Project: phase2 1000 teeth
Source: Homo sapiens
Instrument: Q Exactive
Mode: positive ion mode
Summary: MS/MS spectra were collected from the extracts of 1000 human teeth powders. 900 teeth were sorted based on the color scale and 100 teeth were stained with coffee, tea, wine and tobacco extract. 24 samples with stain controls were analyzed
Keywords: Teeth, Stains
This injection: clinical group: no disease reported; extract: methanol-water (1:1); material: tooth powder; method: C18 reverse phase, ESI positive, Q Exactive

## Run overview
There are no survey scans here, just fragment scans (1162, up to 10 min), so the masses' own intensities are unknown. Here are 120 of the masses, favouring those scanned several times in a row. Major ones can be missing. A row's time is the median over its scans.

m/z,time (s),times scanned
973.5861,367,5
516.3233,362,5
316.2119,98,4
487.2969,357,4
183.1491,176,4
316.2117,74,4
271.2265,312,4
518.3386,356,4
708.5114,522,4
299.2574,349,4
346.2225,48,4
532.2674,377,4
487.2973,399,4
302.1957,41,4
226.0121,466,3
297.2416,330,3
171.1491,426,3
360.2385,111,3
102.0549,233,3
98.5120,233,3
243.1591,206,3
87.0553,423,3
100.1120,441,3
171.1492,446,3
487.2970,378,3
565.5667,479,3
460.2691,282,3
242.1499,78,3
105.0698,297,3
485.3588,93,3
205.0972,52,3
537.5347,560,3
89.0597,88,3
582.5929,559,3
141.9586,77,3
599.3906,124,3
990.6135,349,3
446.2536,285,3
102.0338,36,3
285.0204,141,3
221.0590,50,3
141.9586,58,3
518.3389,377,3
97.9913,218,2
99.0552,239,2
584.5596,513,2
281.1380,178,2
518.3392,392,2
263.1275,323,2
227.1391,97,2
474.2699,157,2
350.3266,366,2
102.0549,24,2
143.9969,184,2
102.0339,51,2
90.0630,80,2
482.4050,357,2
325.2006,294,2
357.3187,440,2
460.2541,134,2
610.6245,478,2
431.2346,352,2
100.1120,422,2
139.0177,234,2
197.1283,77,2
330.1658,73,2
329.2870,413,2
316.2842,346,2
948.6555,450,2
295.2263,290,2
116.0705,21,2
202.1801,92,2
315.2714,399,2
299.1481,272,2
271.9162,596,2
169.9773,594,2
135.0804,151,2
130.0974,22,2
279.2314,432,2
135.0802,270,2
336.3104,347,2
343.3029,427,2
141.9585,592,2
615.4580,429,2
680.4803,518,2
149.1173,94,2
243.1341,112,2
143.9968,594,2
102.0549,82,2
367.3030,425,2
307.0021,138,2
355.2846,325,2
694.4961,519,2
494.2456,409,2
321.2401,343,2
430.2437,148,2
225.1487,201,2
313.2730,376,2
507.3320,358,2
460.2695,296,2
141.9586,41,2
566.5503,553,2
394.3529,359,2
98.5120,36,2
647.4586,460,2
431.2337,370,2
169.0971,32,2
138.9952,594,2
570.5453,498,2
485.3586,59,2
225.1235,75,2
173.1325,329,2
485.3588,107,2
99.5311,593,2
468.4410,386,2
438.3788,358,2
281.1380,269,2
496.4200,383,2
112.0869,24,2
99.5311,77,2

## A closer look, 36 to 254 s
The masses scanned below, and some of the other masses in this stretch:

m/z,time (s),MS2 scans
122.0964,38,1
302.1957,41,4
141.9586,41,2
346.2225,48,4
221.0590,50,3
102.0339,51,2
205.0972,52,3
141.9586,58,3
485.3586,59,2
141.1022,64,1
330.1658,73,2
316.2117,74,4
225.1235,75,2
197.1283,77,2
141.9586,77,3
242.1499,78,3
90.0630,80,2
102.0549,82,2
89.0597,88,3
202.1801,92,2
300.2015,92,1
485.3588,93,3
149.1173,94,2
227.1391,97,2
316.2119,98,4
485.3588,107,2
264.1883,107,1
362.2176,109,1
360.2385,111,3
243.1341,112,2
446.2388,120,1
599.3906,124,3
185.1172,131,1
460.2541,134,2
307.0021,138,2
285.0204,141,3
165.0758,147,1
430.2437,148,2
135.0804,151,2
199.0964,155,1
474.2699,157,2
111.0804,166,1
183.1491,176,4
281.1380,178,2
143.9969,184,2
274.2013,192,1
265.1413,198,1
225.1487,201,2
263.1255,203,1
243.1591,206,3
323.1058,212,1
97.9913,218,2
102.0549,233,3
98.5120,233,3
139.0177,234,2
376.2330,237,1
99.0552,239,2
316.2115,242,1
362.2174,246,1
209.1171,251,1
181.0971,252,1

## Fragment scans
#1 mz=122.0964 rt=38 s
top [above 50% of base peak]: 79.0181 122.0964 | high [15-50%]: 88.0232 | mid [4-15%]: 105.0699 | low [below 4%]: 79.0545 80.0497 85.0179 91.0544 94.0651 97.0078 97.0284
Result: Ion formula C8H12N+; adduct and structure open. Much of the strong signal is not assigned to this ion.

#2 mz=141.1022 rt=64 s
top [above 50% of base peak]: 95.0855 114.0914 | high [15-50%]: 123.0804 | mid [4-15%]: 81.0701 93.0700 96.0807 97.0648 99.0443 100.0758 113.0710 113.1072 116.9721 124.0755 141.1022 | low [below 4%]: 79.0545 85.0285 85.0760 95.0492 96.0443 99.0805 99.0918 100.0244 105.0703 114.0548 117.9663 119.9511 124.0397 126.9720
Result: Ion C7H13N2O+, likely [M+H]+ of C7H12N2O; structure open.
Assigned peaks:
- 141.1022 = precursor
- 124.0755 = C7H10NO+
- 114.0914 = C6H12NO+
- 113.1072 = C6H13N2+
- 113.0710 = C5H9N2O+
- 100.0758 = C5H10NO+
- 97.0648 = C6H9O+
- 96.0807 = C6H10N+
- 81.0701 = C6H9+

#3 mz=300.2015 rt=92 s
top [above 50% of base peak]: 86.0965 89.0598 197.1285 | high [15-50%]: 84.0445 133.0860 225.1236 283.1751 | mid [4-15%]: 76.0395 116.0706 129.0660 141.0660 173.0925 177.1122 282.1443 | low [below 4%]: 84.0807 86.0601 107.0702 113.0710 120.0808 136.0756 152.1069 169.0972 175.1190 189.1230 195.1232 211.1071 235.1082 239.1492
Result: Ion formula C12H30NO7+; adduct and structure open.
Assigned peaks:
- 283.1751 = C12H27O7+
- 133.0860 = C6H13O3+
- 89.0598 = C4H9O2+

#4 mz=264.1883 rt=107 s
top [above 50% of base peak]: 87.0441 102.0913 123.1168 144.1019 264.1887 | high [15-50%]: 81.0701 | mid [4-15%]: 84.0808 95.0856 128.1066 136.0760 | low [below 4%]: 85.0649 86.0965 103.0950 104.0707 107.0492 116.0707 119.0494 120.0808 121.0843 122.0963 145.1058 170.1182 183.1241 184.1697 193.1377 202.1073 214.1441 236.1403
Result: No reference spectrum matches. No confident formula.

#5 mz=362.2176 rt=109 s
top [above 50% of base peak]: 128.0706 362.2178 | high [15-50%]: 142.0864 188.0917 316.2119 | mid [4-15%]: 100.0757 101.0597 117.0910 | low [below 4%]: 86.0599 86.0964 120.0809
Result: Best ion formula, uncertain: C18H28N5O3+. This ion alone may not settle the call.
Assigned peaks:
- 362.2178 = precursor
- 316.2119 = C17H26N5O+
- 142.0864 = C7H12NO2+
- 128.0706 = C6H10NO2+
- 117.0910 = C6H13O2+
- 101.0597 = C5H9O2+
- 100.0757 = C5H10NO+

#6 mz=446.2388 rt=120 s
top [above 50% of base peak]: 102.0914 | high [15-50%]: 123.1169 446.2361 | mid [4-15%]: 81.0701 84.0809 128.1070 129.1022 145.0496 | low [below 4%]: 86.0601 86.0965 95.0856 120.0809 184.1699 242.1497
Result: Best ion formula, uncertain: C21H36NO9+.
Assigned peaks:
- 446.2361 = precursor
- 145.0496 = C6H9O4+
- 128.1070 = C7H14NO+
- 123.1169 = C9H15+
- 102.0914 = C5H12NO+
- 84.0809 = C5H10N+
- 81.0701 = C6H9+
Candidates for C21H35NO9 [M+H]+, with the chance of each:
- CC1(C)CC(OC(=O)CCC(=O)OCCOC(=O)CCC(=O)O)CC(C)(C)N1CCO (in silico), p=0.21
- not listed, p=0.79

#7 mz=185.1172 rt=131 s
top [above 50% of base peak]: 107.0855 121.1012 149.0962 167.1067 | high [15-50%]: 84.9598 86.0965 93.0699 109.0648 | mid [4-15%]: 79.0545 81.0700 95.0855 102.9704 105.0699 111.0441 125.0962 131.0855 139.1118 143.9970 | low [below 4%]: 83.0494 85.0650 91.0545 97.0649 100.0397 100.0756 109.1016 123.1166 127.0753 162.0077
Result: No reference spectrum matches. No confident formula. Precursor loses H2O to 167.1067, 2 H2O to 149.0962, CH2O2 to 139.1118, CH2O2 + H2O to 121.1012. Small ions: 139.1118 C9H15O+, 121.1012 C9H13+, 111.0441 C6H7O2+, 109.0648 C7H9O+, 107.0855 C8H11+, 95.0855 C7H11+, 93.0699 C7H9+, 81.0700 C6H9+, 79.0545 C6H7+.

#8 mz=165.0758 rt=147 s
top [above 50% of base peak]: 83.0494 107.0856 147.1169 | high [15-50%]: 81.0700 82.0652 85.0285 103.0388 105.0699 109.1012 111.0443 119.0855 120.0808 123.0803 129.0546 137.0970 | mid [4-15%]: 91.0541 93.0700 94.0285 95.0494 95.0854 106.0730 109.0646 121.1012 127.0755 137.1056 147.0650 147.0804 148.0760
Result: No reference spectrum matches. No confident formula. Precursor loses 2 H2O to 129.0546, 3 H2O to 111.0443. Small ions: 127.0755 C7H11O2+, 103.0388 C4H7O3+, 95.0854 C7H11+, 82.0652 C5H8N+.

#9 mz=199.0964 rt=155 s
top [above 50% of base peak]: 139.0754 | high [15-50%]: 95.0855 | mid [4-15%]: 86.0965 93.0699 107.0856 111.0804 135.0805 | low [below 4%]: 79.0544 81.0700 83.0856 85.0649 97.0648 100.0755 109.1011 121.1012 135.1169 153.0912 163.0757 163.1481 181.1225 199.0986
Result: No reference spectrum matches. No confident formula. Precursor loses C2H4O2 to 139.0754. Small ions: 135.0805 C9H11O+, 111.0804 C7H11O+, 107.0856 C8H11+, 95.0855 C7H11+, 93.0699 C7H9+.

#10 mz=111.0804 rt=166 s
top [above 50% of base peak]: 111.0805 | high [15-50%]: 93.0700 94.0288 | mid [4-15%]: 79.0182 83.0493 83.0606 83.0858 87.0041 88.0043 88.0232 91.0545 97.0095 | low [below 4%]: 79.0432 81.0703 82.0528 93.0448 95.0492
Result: Ion C7H11O+, likely [M+H]+ of C7H10O; structure open.

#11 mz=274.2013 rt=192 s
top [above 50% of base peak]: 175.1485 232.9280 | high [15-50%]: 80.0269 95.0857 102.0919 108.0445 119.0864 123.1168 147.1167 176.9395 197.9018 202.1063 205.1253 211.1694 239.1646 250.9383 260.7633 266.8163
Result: Ion formula C14H28NO4+; adduct and structure open. This scan alone may not settle the call.
Assigned peaks:
- 239.1646 = C14H23O3+
- 211.1694 = C13H23O2+
- 175.1485 = C13H19+
- 147.1167 = C11H15+
- 123.1168 = C9H15+
- 119.0864 = C9H11+
- 95.0857 = C7H11+

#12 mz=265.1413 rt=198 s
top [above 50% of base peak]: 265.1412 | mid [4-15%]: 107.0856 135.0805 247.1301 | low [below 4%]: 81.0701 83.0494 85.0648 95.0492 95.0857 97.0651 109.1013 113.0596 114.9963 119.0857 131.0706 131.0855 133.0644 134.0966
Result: Best ion formula, uncertain: C13H22NaO4+.
Assigned peaks:
- 265.1412 = precursor
- 247.1301 = C13H20NaO3+
- 135.0805 = C9H11O+
- 133.0644 = C9H9O+
- 131.0855 = C10H11+
- 131.0706 = C6H11O3+
- 119.0857 = C9H11+
- 113.0596 = C6H9O2+
- 109.1013 = C8H13+
- 107.0856 = C8H11+
- 97.0651 = C6H9O+
- 95.0857 = C7H11+
- 95.0492 = C6H7O+
- 85.0648 = C5H9O+
- 83.0494 = C5H7O+
- 81.0701 = C6H9+

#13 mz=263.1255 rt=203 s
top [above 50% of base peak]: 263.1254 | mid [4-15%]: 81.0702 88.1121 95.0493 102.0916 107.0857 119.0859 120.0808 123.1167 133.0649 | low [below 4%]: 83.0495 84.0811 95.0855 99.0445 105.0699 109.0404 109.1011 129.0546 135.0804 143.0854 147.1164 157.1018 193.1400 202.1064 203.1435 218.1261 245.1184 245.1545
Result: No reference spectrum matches. No confident formula. Small ions: 147.1164 C11H15+, 135.0804 C9H11O+, 129.0546 C6H9O3+, 123.1167 C9H15+, 120.0808 C8H10N+, 119.0859 C9H11+, 109.1011 C8H13+, 107.0857 C8H11+, 105.0699 C8H9+, 102.0916 C5H12NO+, 99.0445 C5H7O2+, 95.0855 C7H11+, 95.0493 C6H7O+, 88.1121 C5H14N+, 84.0811 C5H10N+, 83.0495 C5H7O+, 81.0702 C6H9+.

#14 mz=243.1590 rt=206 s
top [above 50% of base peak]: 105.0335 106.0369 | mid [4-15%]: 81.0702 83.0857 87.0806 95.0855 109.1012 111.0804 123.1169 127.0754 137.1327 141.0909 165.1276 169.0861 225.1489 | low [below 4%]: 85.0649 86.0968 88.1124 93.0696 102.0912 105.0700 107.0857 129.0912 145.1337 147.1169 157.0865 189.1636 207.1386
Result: Ion C13H23O4+, likely [M+H]+ of C13H22O4; structure open.
Assigned peaks:
- 225.1489 = C13H21O3+
- 169.0861 = C9H13O3+
- 165.1276 = C11H17O+
- 141.0909 = C8H13O2+
- 137.1327 = C10H17+
- 127.0754 = C7H11O2+
- 123.1169 = C9H15+
- 111.0804 = C7H11O+
- 109.1012 = C8H13+
- 105.0335 = C7H5O+
- 95.0855 = C7H11+
- 87.0806 = C5H11O+
- 83.0857 = C6H11+
- 81.0702 = C6H9+

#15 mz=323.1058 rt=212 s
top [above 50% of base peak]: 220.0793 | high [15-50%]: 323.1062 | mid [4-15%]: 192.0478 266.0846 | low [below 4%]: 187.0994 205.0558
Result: Ion C15H19N2O4S+, likely [M+H]+ of C15H18N2O4S; structure open. Class: Carboxylic acids and derivatives.
Assigned peaks:
- 323.1062 = precursor
- 266.0846 = C13H16NO3S+
- 220.0793 = C12H14NOS+
- 192.0478 = C10H10NOS+

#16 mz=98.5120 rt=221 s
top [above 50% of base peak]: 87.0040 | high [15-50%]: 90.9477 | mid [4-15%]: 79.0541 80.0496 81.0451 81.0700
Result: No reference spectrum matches. No confident formula.

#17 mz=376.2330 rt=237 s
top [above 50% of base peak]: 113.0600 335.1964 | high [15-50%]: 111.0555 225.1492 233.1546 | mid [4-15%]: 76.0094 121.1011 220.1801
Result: Ion formula C18H34NO7+; adduct and structure open. This scan alone may not settle the call.

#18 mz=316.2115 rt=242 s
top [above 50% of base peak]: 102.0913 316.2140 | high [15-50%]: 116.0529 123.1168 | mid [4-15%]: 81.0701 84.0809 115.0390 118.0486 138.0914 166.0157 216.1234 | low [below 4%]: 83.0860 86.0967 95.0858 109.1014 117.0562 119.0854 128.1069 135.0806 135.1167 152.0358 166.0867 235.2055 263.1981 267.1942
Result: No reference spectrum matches. Tentative formulas, best first: C16H30NO5+ 0.27. Small ions: 138.0914 C8H12NO+, 123.1168 C9H15+, 115.0390 C5H7O3+, 102.0913 C5H12NO+, 81.0701 C6H9+.

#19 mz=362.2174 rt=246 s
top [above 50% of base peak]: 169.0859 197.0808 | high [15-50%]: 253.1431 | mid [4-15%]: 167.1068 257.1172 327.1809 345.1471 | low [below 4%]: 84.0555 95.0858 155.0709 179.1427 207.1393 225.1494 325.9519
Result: Ion C17H32NO7+, likely [M+NH4]+ of C17H28O7; structure open.
Assigned peaks:
- 327.1809 = C17H27O6+
- 253.1431 = C14H21O4+
- 197.0808 = C10H13O4+
- 169.0859 = C9H13O3+
- 167.1068 = C10H15O2+

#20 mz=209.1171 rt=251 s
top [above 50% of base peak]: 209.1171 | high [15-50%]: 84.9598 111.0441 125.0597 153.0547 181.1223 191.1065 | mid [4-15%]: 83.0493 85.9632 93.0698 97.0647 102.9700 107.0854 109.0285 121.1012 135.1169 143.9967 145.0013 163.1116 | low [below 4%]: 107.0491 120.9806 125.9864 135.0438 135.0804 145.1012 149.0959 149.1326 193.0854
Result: Ion formula C12H17O3+; adduct and structure open.
Assigned peaks:
- 209.1171 = precursor
- 193.0854 = C11H13O3+
- 191.1065 = C12H15O2+
- 181.1223 = C11H17O2+
- 163.1116 = C11H15O+
- 153.0547 = C8H9O3+
- 149.0959 = C10H13O+
- 145.1012 = C11H13+
- 135.1169 = C10H15+
- 135.0804 = C9H11O+
- 135.0438 = C8H7O2+
- 125.0597 = C7H9O2+
- 121.1012 = C9H13+
- 111.0441 = C6H7O2+
- 109.0285 = C6H5O2+
- 107.0854 = C8H11+
- 107.0491 = C7H7O+
- 97.0647 = C6H9O+
- 93.0698 = C7H9+
- 83.0493 = C5H7O+

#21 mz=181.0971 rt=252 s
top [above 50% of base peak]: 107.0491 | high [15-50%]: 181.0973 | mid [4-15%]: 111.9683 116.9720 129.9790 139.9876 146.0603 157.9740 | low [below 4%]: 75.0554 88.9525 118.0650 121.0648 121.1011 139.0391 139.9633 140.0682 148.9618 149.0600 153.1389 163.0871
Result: Best ion formula, uncertain: C9H13N2O2+.
Assigned peaks:
- 181.0973 = precursor
- 146.0603 = C9H8NO+
- 107.0491 = C7H7O+

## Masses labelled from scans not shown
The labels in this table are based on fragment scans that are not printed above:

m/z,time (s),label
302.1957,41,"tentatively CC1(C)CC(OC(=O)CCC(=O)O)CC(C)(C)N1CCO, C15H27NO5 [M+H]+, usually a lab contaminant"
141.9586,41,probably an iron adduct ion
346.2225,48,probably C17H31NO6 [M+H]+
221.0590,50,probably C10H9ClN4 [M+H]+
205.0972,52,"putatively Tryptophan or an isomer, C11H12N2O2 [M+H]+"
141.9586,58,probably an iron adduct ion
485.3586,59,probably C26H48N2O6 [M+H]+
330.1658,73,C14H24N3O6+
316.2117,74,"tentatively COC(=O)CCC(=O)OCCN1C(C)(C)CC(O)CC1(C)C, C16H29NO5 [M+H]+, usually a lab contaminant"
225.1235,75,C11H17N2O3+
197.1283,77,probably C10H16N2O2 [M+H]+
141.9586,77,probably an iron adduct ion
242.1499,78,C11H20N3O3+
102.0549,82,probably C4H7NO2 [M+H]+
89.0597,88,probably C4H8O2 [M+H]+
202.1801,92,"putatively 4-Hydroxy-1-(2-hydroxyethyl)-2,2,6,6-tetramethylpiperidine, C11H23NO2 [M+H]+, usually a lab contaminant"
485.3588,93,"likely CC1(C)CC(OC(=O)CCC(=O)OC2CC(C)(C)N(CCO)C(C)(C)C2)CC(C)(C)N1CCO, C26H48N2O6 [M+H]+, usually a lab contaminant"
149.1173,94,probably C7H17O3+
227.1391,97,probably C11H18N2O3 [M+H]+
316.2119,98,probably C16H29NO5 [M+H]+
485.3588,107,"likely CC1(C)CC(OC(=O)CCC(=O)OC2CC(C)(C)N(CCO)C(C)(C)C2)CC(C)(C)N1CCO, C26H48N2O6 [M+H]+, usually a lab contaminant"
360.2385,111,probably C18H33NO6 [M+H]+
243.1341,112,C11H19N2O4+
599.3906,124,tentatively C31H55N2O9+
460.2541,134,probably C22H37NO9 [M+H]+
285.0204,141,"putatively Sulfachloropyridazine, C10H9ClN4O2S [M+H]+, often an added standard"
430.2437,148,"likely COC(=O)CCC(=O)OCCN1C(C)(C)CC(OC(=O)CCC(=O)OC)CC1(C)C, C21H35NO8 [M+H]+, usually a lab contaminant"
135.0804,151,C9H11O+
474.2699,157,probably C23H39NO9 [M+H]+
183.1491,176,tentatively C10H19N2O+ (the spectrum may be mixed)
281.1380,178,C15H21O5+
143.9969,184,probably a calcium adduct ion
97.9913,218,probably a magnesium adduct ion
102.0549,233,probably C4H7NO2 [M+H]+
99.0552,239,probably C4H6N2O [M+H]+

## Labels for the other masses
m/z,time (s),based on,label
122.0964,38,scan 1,probably C8H12N+ (the spectrum may be mixed)
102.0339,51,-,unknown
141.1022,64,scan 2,probably C7H12N2O [M+H]+
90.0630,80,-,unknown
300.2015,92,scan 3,C12H30NO7+
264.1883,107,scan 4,unknown
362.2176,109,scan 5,tentatively C18H28N5O3+
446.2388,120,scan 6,tentatively C21H36NO9+
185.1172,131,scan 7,unknown
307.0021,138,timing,"probably [M+Na]+ of the molecule that gives 285.0204 (putatively Sulfachloropyridazine), often an added standard"
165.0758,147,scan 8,unknown
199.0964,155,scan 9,unknown
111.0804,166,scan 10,probably C7H10O [M+H]+
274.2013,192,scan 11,probably C14H28NO4+
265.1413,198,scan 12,tentatively C13H22NaO4+
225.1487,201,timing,probably [M+H-H2O]+ of the molecule that gives 243.1591 (C13H22O4)
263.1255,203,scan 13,unknown
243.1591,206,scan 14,probably C13H22O4 [M+H]+
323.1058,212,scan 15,probably C15H18N2O4S [M+H]+
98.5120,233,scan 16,unknown
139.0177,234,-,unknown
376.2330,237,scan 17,probably C18H34NO7+
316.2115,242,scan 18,unknown
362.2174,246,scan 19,probably C17H28O7 [M+NH4]+
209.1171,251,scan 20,C12H17O3+
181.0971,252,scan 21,tentatively C9H13N2O2+

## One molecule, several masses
- At 141 s, 2 masses probably come from one molecule, putatively Sulfachloropyridazine (C10H9ClN4O2S), often an added standard: 285.0204 [M+H]+ and 307.0021 [M+Na]+.
- At 206 s, 2 masses probably come from one molecule, C13H22O4: 243.1591 [M+H]+ and 225.1487 [M+H-H2O]+.